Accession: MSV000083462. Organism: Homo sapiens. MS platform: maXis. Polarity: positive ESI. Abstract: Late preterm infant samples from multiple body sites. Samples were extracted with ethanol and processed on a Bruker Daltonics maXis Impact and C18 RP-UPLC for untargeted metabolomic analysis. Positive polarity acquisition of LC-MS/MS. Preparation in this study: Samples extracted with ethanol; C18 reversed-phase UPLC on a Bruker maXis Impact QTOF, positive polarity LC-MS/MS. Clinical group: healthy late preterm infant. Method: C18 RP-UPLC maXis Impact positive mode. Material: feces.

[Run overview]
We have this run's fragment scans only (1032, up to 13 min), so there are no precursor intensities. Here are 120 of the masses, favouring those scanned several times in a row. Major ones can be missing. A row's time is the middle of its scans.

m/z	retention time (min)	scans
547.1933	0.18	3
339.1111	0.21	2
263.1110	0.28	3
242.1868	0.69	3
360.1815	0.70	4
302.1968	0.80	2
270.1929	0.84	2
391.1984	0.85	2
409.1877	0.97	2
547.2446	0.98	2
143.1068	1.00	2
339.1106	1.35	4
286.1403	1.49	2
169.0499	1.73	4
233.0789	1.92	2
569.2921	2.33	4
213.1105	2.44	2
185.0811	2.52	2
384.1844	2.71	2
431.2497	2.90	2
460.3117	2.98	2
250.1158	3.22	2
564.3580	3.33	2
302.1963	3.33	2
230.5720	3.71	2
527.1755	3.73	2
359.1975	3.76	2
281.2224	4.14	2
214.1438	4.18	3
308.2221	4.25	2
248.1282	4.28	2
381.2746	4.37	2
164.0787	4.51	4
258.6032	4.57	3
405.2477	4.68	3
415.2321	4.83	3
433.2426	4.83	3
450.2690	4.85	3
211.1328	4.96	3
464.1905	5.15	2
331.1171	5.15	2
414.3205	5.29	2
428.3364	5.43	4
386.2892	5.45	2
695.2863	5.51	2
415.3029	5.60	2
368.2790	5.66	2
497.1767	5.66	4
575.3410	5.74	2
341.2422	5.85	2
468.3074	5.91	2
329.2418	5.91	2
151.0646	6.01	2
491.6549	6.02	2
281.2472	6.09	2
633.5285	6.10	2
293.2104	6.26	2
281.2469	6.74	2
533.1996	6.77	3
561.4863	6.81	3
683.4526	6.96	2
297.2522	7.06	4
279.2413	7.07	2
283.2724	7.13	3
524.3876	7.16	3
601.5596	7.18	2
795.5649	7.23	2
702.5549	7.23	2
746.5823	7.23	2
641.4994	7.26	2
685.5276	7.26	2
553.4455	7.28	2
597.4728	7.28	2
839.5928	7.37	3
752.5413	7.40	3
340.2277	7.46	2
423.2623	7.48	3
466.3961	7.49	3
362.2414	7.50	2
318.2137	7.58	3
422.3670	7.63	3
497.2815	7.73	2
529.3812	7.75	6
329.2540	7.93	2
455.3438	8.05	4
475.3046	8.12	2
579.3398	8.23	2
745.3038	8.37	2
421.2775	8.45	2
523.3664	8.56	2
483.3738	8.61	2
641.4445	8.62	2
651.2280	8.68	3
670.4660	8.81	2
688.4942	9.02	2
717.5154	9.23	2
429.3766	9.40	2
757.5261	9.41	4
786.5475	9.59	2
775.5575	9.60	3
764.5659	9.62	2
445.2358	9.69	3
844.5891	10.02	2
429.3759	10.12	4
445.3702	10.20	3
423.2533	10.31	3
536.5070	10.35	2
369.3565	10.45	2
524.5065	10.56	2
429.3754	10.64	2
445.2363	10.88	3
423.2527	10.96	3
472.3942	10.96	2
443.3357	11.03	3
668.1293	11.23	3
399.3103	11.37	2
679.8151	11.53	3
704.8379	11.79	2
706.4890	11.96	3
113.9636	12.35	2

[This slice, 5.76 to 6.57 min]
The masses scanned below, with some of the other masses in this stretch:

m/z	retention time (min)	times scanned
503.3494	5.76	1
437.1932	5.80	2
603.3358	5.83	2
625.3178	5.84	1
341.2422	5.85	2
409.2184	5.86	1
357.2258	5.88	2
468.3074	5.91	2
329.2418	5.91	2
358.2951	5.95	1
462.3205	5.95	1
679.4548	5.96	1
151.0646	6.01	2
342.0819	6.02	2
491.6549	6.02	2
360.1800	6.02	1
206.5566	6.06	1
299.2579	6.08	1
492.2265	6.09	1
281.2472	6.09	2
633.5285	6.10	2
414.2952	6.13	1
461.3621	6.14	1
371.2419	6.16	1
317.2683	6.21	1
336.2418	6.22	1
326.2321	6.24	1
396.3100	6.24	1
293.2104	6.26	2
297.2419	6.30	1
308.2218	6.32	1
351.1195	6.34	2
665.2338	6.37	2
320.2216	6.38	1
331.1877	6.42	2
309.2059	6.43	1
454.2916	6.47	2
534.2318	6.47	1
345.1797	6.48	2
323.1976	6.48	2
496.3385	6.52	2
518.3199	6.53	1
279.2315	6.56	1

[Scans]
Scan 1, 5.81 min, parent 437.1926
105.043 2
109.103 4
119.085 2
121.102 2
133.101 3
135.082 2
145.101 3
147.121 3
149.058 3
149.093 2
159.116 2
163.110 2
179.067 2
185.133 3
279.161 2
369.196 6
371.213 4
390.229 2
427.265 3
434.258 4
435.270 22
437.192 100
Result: Ion formula probably C24H30NaO6+. A better scan would help confirm this.

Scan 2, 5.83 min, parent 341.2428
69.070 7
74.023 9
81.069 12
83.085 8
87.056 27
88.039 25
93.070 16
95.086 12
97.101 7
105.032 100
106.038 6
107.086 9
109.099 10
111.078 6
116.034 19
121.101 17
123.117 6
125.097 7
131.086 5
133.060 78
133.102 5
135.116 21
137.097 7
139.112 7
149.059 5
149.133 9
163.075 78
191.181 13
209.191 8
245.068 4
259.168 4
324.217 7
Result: Formula C18H32N2O4 ([M+H]+), rings plus double bonds: 4. No structure assigned.
Peak assignments:
- 69.070: C5H9+
- 74.023: C2H4NO2+
- 81.069: C6H9+
- 83.085: C6H11+
- 87.056: C3H7N2O+
- 88.039: C3H6NO2+
- 93.070: C7H9+
- 95.086: C7H11+
- 97.101: C7H13+
- 105.032: C7H5O+
- 107.086: C8H11+
- 116.034: C4H6NO3+
- 121.101: C9H13+
- 123.117: C9H15+
- 125.097: C8H13O+
- 131.086: C10H11+
- 133.060: C4H9N2O3+
- 133.102: C10H13+
- 135.116: C10H15+
- 137.097: C9H13O+
- 139.112: C9H15O+
- 149.059: C9H9O2+
- 149.133: C11H17+
- 163.075: C10H11O2+
- 191.181: C14H23+
- 209.191: C14H25O+
- 324.217: C18H30NO4+ (NH3 lost)

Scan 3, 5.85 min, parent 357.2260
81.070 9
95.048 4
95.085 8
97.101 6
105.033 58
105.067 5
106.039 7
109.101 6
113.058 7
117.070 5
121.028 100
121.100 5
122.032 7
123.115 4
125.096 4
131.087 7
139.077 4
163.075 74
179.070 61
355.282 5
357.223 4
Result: Ion formula probably C19H33O6+. This spectrum alone may not be enough to confirm it.
Peak assignments:
- 81.070: C6H9+
- 95.048: C6H7O+
- 95.085: C7H11+
- 97.101: C7H13+
- 105.033: C7H5O+
- 109.101: C8H13+
- 117.070: C9H9+
- 121.028: C7H5O2+
- 121.100: C9H13+
- 125.096: C8H13O+
- 131.087: C10H11+
- 163.075: C10H11O2+
- 179.070: C10H11O3+
- 357.223: C19H33O6+ precursor

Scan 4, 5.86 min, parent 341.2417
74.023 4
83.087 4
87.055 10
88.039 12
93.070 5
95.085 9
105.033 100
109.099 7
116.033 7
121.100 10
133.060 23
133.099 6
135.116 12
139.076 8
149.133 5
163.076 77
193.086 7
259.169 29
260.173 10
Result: Small ions: 149.133 C11H17+, 116.033 C4H6NO3+, 95.085 C7H11+, 88.039 C3H6NO2+, 87.055 C3H7N2O+. Candidate ion formulas, none certain: C18H33N2O4+, score 0.26. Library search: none.

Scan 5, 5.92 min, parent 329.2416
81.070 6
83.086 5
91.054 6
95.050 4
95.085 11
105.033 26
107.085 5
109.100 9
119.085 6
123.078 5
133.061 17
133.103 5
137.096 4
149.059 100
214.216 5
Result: [M+H]+ of C17H32N2O4; a weak lead is 5-amino-2-(dodecanoylamino)-5-oxopentanoic acid, CCCCCCCCCCCC(=O)NC(CCC(N)=O)C(=O)O or something close to it. This spectrum alone may not be enough to confirm it.
Possible structures for C17H32N2O4 [M+H]+ (probability):
- 5-amino-2-(dodecanoylamino)-5-oxopentanoic acid, CCCCCCCCCCCC(=O)NC(CCC(N)=O)C(=O)O: 0.38
- other: 0.62
Peak assignments:
- 81.070: C6H9+
- 83.086: C6H11+
- 91.054: C7H7+
- 95.050: C6H7O+
- 95.085: C7H11+
- 105.033: C7H5O+
- 107.085: C8H11+
- 109.100: C8H13+
- 119.085: C9H11+
- 123.078: C3H11N2O3+
- 133.061: C4H9N2O3+
- 137.096: C9H13O+
- 149.059: C9H9O2+
- 214.216: C13H28NO+

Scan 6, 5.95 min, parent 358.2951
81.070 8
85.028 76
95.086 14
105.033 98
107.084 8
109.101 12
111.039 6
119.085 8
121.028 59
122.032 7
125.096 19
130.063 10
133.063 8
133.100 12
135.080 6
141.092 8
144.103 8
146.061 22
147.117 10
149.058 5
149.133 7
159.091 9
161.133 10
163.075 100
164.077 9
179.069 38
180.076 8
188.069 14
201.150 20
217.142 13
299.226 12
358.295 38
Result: The ion is C20H40NO4+.
Peak assignments:
- 81.070: C6H9+
- 85.028: C4H5O2+
- 95.086: C7H11+
- 105.033: C7H5O+
- 109.101: C8H13+
- 119.085: C9H11+
- 121.028: C7H5O2+
- 125.096: C8H13O+
- 133.063: C9H9O+
- 133.100: C10H13+
- 135.080: C9H11O+
- 141.092: C8H13O2+
- 144.103: C7H14NO2+
- 147.117: C11H15+
- 149.133: C11H17+
- 161.133: C12H17+
- 163.075: C10H11O2+
- 201.150: C11H21O3+
- 217.142: C11H21O4+
- 358.295: C20H40NO4+ precursor

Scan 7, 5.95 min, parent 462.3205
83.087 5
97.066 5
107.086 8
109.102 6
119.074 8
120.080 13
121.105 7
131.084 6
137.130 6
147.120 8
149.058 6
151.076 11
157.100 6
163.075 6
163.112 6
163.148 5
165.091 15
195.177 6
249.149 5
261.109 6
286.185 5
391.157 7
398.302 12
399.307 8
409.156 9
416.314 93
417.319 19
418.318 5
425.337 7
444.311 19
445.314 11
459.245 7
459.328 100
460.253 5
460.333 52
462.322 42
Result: Ion formula probably C27H44NO5+.

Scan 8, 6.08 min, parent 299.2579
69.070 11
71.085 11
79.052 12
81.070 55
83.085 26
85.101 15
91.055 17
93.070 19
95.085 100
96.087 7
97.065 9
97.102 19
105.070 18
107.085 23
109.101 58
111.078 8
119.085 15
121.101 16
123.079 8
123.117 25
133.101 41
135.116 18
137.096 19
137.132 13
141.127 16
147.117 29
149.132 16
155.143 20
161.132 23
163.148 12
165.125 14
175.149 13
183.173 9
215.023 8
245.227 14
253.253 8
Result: The ion is C18H35O3+.
Peak assignments:
- 69.070: C5H9+
- 71.085: C5H11+
- 81.070: C6H9+
- 83.085: C6H11+
- 85.101: C6H13+
- 91.055: C7H7+
- 93.070: C7H9+
- 95.085: C7H11+
- 97.065: C6H9O+
- 97.102: C7H13+
- 105.070: C8H9+
- 107.085: C8H11+
- 109.101: C8H13+
- 119.085: C9H11+
- 121.101: C9H13+
- 123.079: C8H11O+
- 123.117: C9H15+
- 133.101: C10H13+
- 135.116: C10H15+
- 137.096: C9H13O+
- 137.132: C10H17+
- 141.127: C9H17O+
- 147.117: C11H15+
- 149.132: C11H17+
- 155.143: C10H19O+
- 161.132: C12H17+
- 163.148: C12H19+
- 183.173: C12H23O+
- 245.227: C18H29+ (3 H2O lost)
- 253.253: C17H33O+ (CH2O2 lost)

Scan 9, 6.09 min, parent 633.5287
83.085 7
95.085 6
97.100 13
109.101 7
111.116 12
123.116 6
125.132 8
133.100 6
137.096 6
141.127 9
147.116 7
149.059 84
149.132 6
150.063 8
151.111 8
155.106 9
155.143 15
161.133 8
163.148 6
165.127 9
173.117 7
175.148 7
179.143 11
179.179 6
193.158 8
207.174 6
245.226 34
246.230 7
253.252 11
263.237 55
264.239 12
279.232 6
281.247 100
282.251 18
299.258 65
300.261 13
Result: Ion formula probably C36H73O8+. A better scan would help confirm this.
Peak assignments:
- 83.085: C6H11+
- 95.085: C7H11+
- 97.100: C7H13+
- 109.101: C8H13+
- 111.116: C8H15+
- 123.116: C9H15+
- 125.132: C9H17+
- 133.100: C10H13+
- 137.096: C9H13O+
- 141.127: C9H17O+
- 147.116: C11H15+
- 149.059: C9H9O2+
- 149.132: C11H17+
- 151.111: C10H15O+
- 155.106: C9H15O2+
- 155.143: C10H19O+
- 161.133: C12H17+
- 163.148: C12H19+
- 165.127: C11H17O+
- 173.117: C9H17O3+
- 175.148: C13H19+
- 179.143: C12H19O+
- 179.179: C13H23+
- 193.158: C13H21O+
- 207.174: C14H23O+
- 245.226: C18H29+
- 253.252: C17H33O+
- 263.237: C18H31O+
- 279.232: C18H31O2+
- 281.247: C18H33O2+
- 299.258: C18H35O3+

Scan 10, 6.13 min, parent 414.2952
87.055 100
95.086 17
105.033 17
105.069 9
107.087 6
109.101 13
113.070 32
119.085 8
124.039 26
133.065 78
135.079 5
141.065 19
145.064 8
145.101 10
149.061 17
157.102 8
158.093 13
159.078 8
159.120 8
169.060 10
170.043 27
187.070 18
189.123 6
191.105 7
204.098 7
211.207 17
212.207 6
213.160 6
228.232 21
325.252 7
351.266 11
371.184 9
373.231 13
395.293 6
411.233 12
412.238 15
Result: Small ions: 109.101 C8H13+, 107.087 C8H11+, 95.086 C7H11+, 87.055 C3H7N2O+. Candidate ion formulas, none certain: C21H40N3O5+, score 0.17. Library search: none.

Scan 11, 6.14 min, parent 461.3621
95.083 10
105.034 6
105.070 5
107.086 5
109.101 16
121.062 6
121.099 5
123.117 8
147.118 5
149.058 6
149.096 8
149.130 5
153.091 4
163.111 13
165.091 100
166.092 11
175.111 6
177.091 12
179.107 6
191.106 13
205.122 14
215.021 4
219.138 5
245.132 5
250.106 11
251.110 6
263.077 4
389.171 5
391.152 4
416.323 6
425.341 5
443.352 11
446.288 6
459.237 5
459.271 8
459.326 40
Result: Likely formula C29H48O4 ([M+H]+, ion C29H49O4+). Likely class: Prenol lipids.
Possible structures for C29H48O4 [M+H]+ (probability):
- 13'-carboxy-alpha-tocopherol, Cc1c(C)c2c(c(C)c1O)CCC(C)(CCCC(C)CCCC(C)CCCC(C)C(=O)O)O2: 0.40
- other: 0.60
Peak assignments:
- 105.034: C7H5O+
- 105.070: C8H9+
- 107.086: C8H11+
- 109.101: C8H13+
- 123.117: C9H15+
- 147.118: C11H15+
- 149.058: C9H9O2+
- 149.096: C10H13O+
- 153.091: C9H13O2+
- 163.111: C11H15O+
- 165.091: C10H13O2+
- 175.111: C12H15O+
- 177.091: C11H13O2+
- 179.107: C11H15O2+
- 191.106: C12H15O2+
- 205.122: C13H17O2+
- 219.138: C14H19O2+
- 425.341: C29H45O2+ (2 H2O lost)
- 443.352: C29H47O3+ (H2O lost)

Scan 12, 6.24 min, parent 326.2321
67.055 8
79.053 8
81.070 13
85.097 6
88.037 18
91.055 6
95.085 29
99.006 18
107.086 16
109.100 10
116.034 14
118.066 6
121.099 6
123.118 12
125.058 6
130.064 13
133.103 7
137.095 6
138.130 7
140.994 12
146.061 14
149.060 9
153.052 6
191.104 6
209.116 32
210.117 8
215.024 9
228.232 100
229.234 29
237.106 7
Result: Ion formula probably C18H32NO4+.
Peak assignments:
- 67.055: C5H7+
- 79.053: C6H7+
- 81.070: C6H9+
- 91.055: C7H7+
- 95.085: C7H11+
- 99.006: C4H3O3+
- 107.086: C8H11+
- 109.100: C8H13+
- 116.034: C4H6NO3+
- 118.066: C8H8N+
- 123.118: C9H15+
- 130.064: C9H8N+
- 133.103: C10H13+
- 137.095: C9H13O+
- 146.061: C9H8NO+
- 149.060: C9H9O2+
- 209.116: C12H17O3+
- 228.232: C14H30NO+ (C4H2O3 lost)

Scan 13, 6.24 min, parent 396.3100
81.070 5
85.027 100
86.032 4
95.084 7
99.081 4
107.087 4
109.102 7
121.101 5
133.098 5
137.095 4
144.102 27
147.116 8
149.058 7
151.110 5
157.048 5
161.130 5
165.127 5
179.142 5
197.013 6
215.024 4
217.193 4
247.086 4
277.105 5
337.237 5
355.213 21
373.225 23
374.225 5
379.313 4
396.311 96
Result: [M+H]+ of CAR 16:2, C23H41NO4 (rule-based lipid annotation).
Peak assignments:
- 81.070: C6H9+
- 85.027: C4H5O2+
- 95.084: C7H11+
- 99.081: C6H11O+
- 107.087: C8H11+
- 109.102: C8H13+
- 121.101: C9H13+
- 137.095: C9H13O+
- 144.102: C7H14NO2+
- 147.116: C11H15+
- 165.127: C11H17O+
- 179.142: C12H19O+
- 217.193: C16H25+
- 337.237: C20H33O4+ (C3H9N lost)
- 396.311: C23H42NO4+ precursor

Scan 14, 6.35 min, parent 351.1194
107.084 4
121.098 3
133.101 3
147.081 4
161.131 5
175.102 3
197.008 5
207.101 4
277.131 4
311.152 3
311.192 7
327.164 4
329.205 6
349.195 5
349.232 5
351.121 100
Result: Ion formula probably C21H19O5+. A better scan would help confirm this.

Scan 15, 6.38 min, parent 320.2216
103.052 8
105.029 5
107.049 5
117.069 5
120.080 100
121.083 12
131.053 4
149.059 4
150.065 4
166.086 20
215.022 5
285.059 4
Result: [M+H]+ of Phe-C10:0 (C19H29NO3); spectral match. O=C(O)C(Cc1ccccc1)NC(=O)CCCCCCCCC.
Peak assignments:
- 107.049: C7H7O+
- 120.080: C8H10N+ phenylalanine immonium
- 149.059: C9H9O2+ (piece *C(Cc1ccccc1)C(=O)O)
- 166.086: C9H12NO2+ (piece *NC(Cc1ccccc1)C(=O)O)

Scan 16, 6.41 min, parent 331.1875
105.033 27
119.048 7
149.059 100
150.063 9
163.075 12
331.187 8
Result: Tentatively 2-(2-heptoxyethoxy)ethyl benzoate, CCCCCCCOCCOCCOC(=O)c1ccccc1 (C18H28O4, [M+Na]+).
Possible structures for C18H28O4 [M+Na]+ (probability):
- 2-(2-heptoxyethoxy)ethyl benzoate, CCCCCCCOCCOCCOC(=O)c1ccccc1: 0.58
- other: 0.42
Peak assignments:
- 105.033: C7H5O+
- 149.059: C9H9O2+
- 163.075: C10H11O2+
- 331.187: C18H28NaO4+ precursor

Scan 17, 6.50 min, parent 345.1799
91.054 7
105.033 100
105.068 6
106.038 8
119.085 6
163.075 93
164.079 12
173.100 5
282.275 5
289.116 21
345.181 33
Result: Likely formula C15H31O5P ([M+Na]+, ion C15H31NaO5P+). Likely class: Organic phosphonic acids and derivatives. A better scan would help confirm this.
Possible structures for C15H31O5P [M+Na]+ (probability):
- butyl 3-dibutoxyphosphorylpropanoate, CCCCOC(=O)CCP(=O)(OCCCC)OCCCC: 0.33
- butyl 2-dibutoxyphosphorylpropanoate, CCCCOC(=O)C(C)P(=O)(OCCCC)OCCCC: 0.05
- other: 0.62
Peak assignments:
- 91.054: C7H7+
- 105.033: C7H5O+
- 163.075: C10H11O2+
- 289.116: C11H23NaO5P+ (C4H8 lost)
- 345.181: C15H31NaO5P+ precursor

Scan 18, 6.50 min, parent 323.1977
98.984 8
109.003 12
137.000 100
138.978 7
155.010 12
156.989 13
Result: Elutes with scan 17, and together they fit one molecule, C15H31O5P, as [M+Na]+ there and [M+H]+ here. Tentatively butyl 3-dibutoxyphosphorylpropanoate, CCCCOC(=O)CCP(=O)(OCCCC)OCCCC (C15H31O5P, [M+H]+). Likely class: Organic phosphonic acids and derivatives.
Possible structures for C15H31O5P [M+H]+ (probability):
- butyl 3-dibutoxyphosphorylpropanoate, CCCCOC(=O)CCP(=O)(OCCCC)OCCCC: 0.69
- other: 0.31
Peak assignments:
- 98.984: H4O4P+
- 137.000: C3H6O4P+
- 138.978: C2H4O5P+
- 155.010: C3H8O5P+

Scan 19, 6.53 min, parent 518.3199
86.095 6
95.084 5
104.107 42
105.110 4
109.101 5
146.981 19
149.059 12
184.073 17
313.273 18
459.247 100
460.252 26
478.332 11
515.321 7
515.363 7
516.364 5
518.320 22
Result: [M+Na]+ of C24H50NO7P. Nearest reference: LPC 16:0; the fit is partial. Compound class: lysophosphatidylcholine.
Peak assignments:
- 104.107: C5H14NO+
- 109.101: C8H13+
- 146.981: C2H5NaO4P+
- 313.273: C19H37O3+
- 459.247: C21H41NaO7P+ (C3H9N lost)
- 518.320: C24H50NNaO7P+ precursor

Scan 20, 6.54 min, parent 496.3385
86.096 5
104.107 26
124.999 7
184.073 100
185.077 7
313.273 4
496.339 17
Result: Elutes with scan 19, and together they fit one molecule, C24H50NO7P, as [M+Na]+ there and [M+H]+ here. Fragments are those of a lysophosphatidylcholine. Mass fits LPC 16:0, C24H50NO7P, as [M+H]+.
Peak assignments:
- 86.096: C5H12N+
- 104.107: C5H14NO+
- 124.999: C2H6O4P+
- 184.073: C5H15NO4P+
- 313.273: C19H37O3+
- 496.339: C24H51NO7P+ precursor

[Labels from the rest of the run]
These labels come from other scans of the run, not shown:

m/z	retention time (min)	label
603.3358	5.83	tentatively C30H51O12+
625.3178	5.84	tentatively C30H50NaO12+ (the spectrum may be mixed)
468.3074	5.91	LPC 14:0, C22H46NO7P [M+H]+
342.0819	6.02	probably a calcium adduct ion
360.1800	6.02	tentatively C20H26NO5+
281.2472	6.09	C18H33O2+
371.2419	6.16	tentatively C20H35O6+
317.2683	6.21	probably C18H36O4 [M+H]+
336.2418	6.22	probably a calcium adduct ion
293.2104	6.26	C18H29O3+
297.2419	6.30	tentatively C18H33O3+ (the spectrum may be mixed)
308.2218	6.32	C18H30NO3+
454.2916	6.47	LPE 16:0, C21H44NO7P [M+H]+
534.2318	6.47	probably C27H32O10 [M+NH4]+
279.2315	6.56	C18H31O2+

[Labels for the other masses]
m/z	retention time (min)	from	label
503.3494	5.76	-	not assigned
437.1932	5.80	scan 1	tentatively C24H30NaO6+
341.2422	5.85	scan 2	probably C18H32N2O4 [M+H]+
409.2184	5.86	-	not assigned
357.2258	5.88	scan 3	tentatively C19H33O6+
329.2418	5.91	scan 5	tentatively 5-amino-2-(dodecanoylamino)-5-oxopentanoic acid or an isomer, C17H32N2O4 [M+H]+
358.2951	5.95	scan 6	C20H40NO4+
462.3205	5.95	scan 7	tentatively C27H44NO5+
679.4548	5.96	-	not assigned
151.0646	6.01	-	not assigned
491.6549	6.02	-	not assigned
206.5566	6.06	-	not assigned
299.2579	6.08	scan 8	C18H35O3+
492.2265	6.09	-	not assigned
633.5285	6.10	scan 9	tentatively C36H73O8+
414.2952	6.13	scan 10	not assigned
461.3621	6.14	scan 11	probably C29H48O4 [M+H]+
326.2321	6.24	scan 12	tentatively C18H32NO4+
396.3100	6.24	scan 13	CAR 16:2, C23H41NO4 [M+H]+
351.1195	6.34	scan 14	tentatively C21H19O5+
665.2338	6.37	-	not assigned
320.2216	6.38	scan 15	putatively Phe-C10:0, C19H29NO3 [M+H]+
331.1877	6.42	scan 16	tentatively 2-(2-heptoxyethoxy)ethyl benzoate, C18H28O4 [M+Na]+, usually a lab contaminant
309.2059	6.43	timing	probably [M+H]+ of the molecule that gives 331.1877 (tentatively 2-(2-heptoxyethoxy)ethyl benzoate), usually a lab contaminant
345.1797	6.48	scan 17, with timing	probably [M+Na]+ of the molecule that gives 323.1976 (tentatively butyl 3-dibutoxyphosphorylpropanoate), usually a lab contaminant
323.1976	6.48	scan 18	tentatively butyl 3-dibutoxyphosphorylpropanoate, C15H31O5P [M+H]+, usually a lab contaminant
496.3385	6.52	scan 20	LPC 16:0, C24H50NO7P [M+H]+
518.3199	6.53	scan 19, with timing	probably [M+Na]+ of the molecule that gives 496.3385 (LPC 16:0)

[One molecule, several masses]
- At 6.42 min, 2 masses probably come from one molecule, tentatively 2-(2-heptoxyethoxy)ethyl benzoate (C18H28O4), usually a lab contaminant: 331.1877 [M+Na]+ and 309.2059 [M+H]+.
- At 6.48 min, 2 masses probably come from one molecule, tentatively butyl 3-dibutoxyphosphorylpropanoate (C15H31O5P), usually a lab contaminant: 323.1976 [M+H]+ and 345.1797 [M+Na]+.
- At 6.52 min, 2 masses probably come from one molecule, LPC 16:0 (C24H50NO7P): 496.3385 [M+H]+ and 518.3199 [M+Na]+.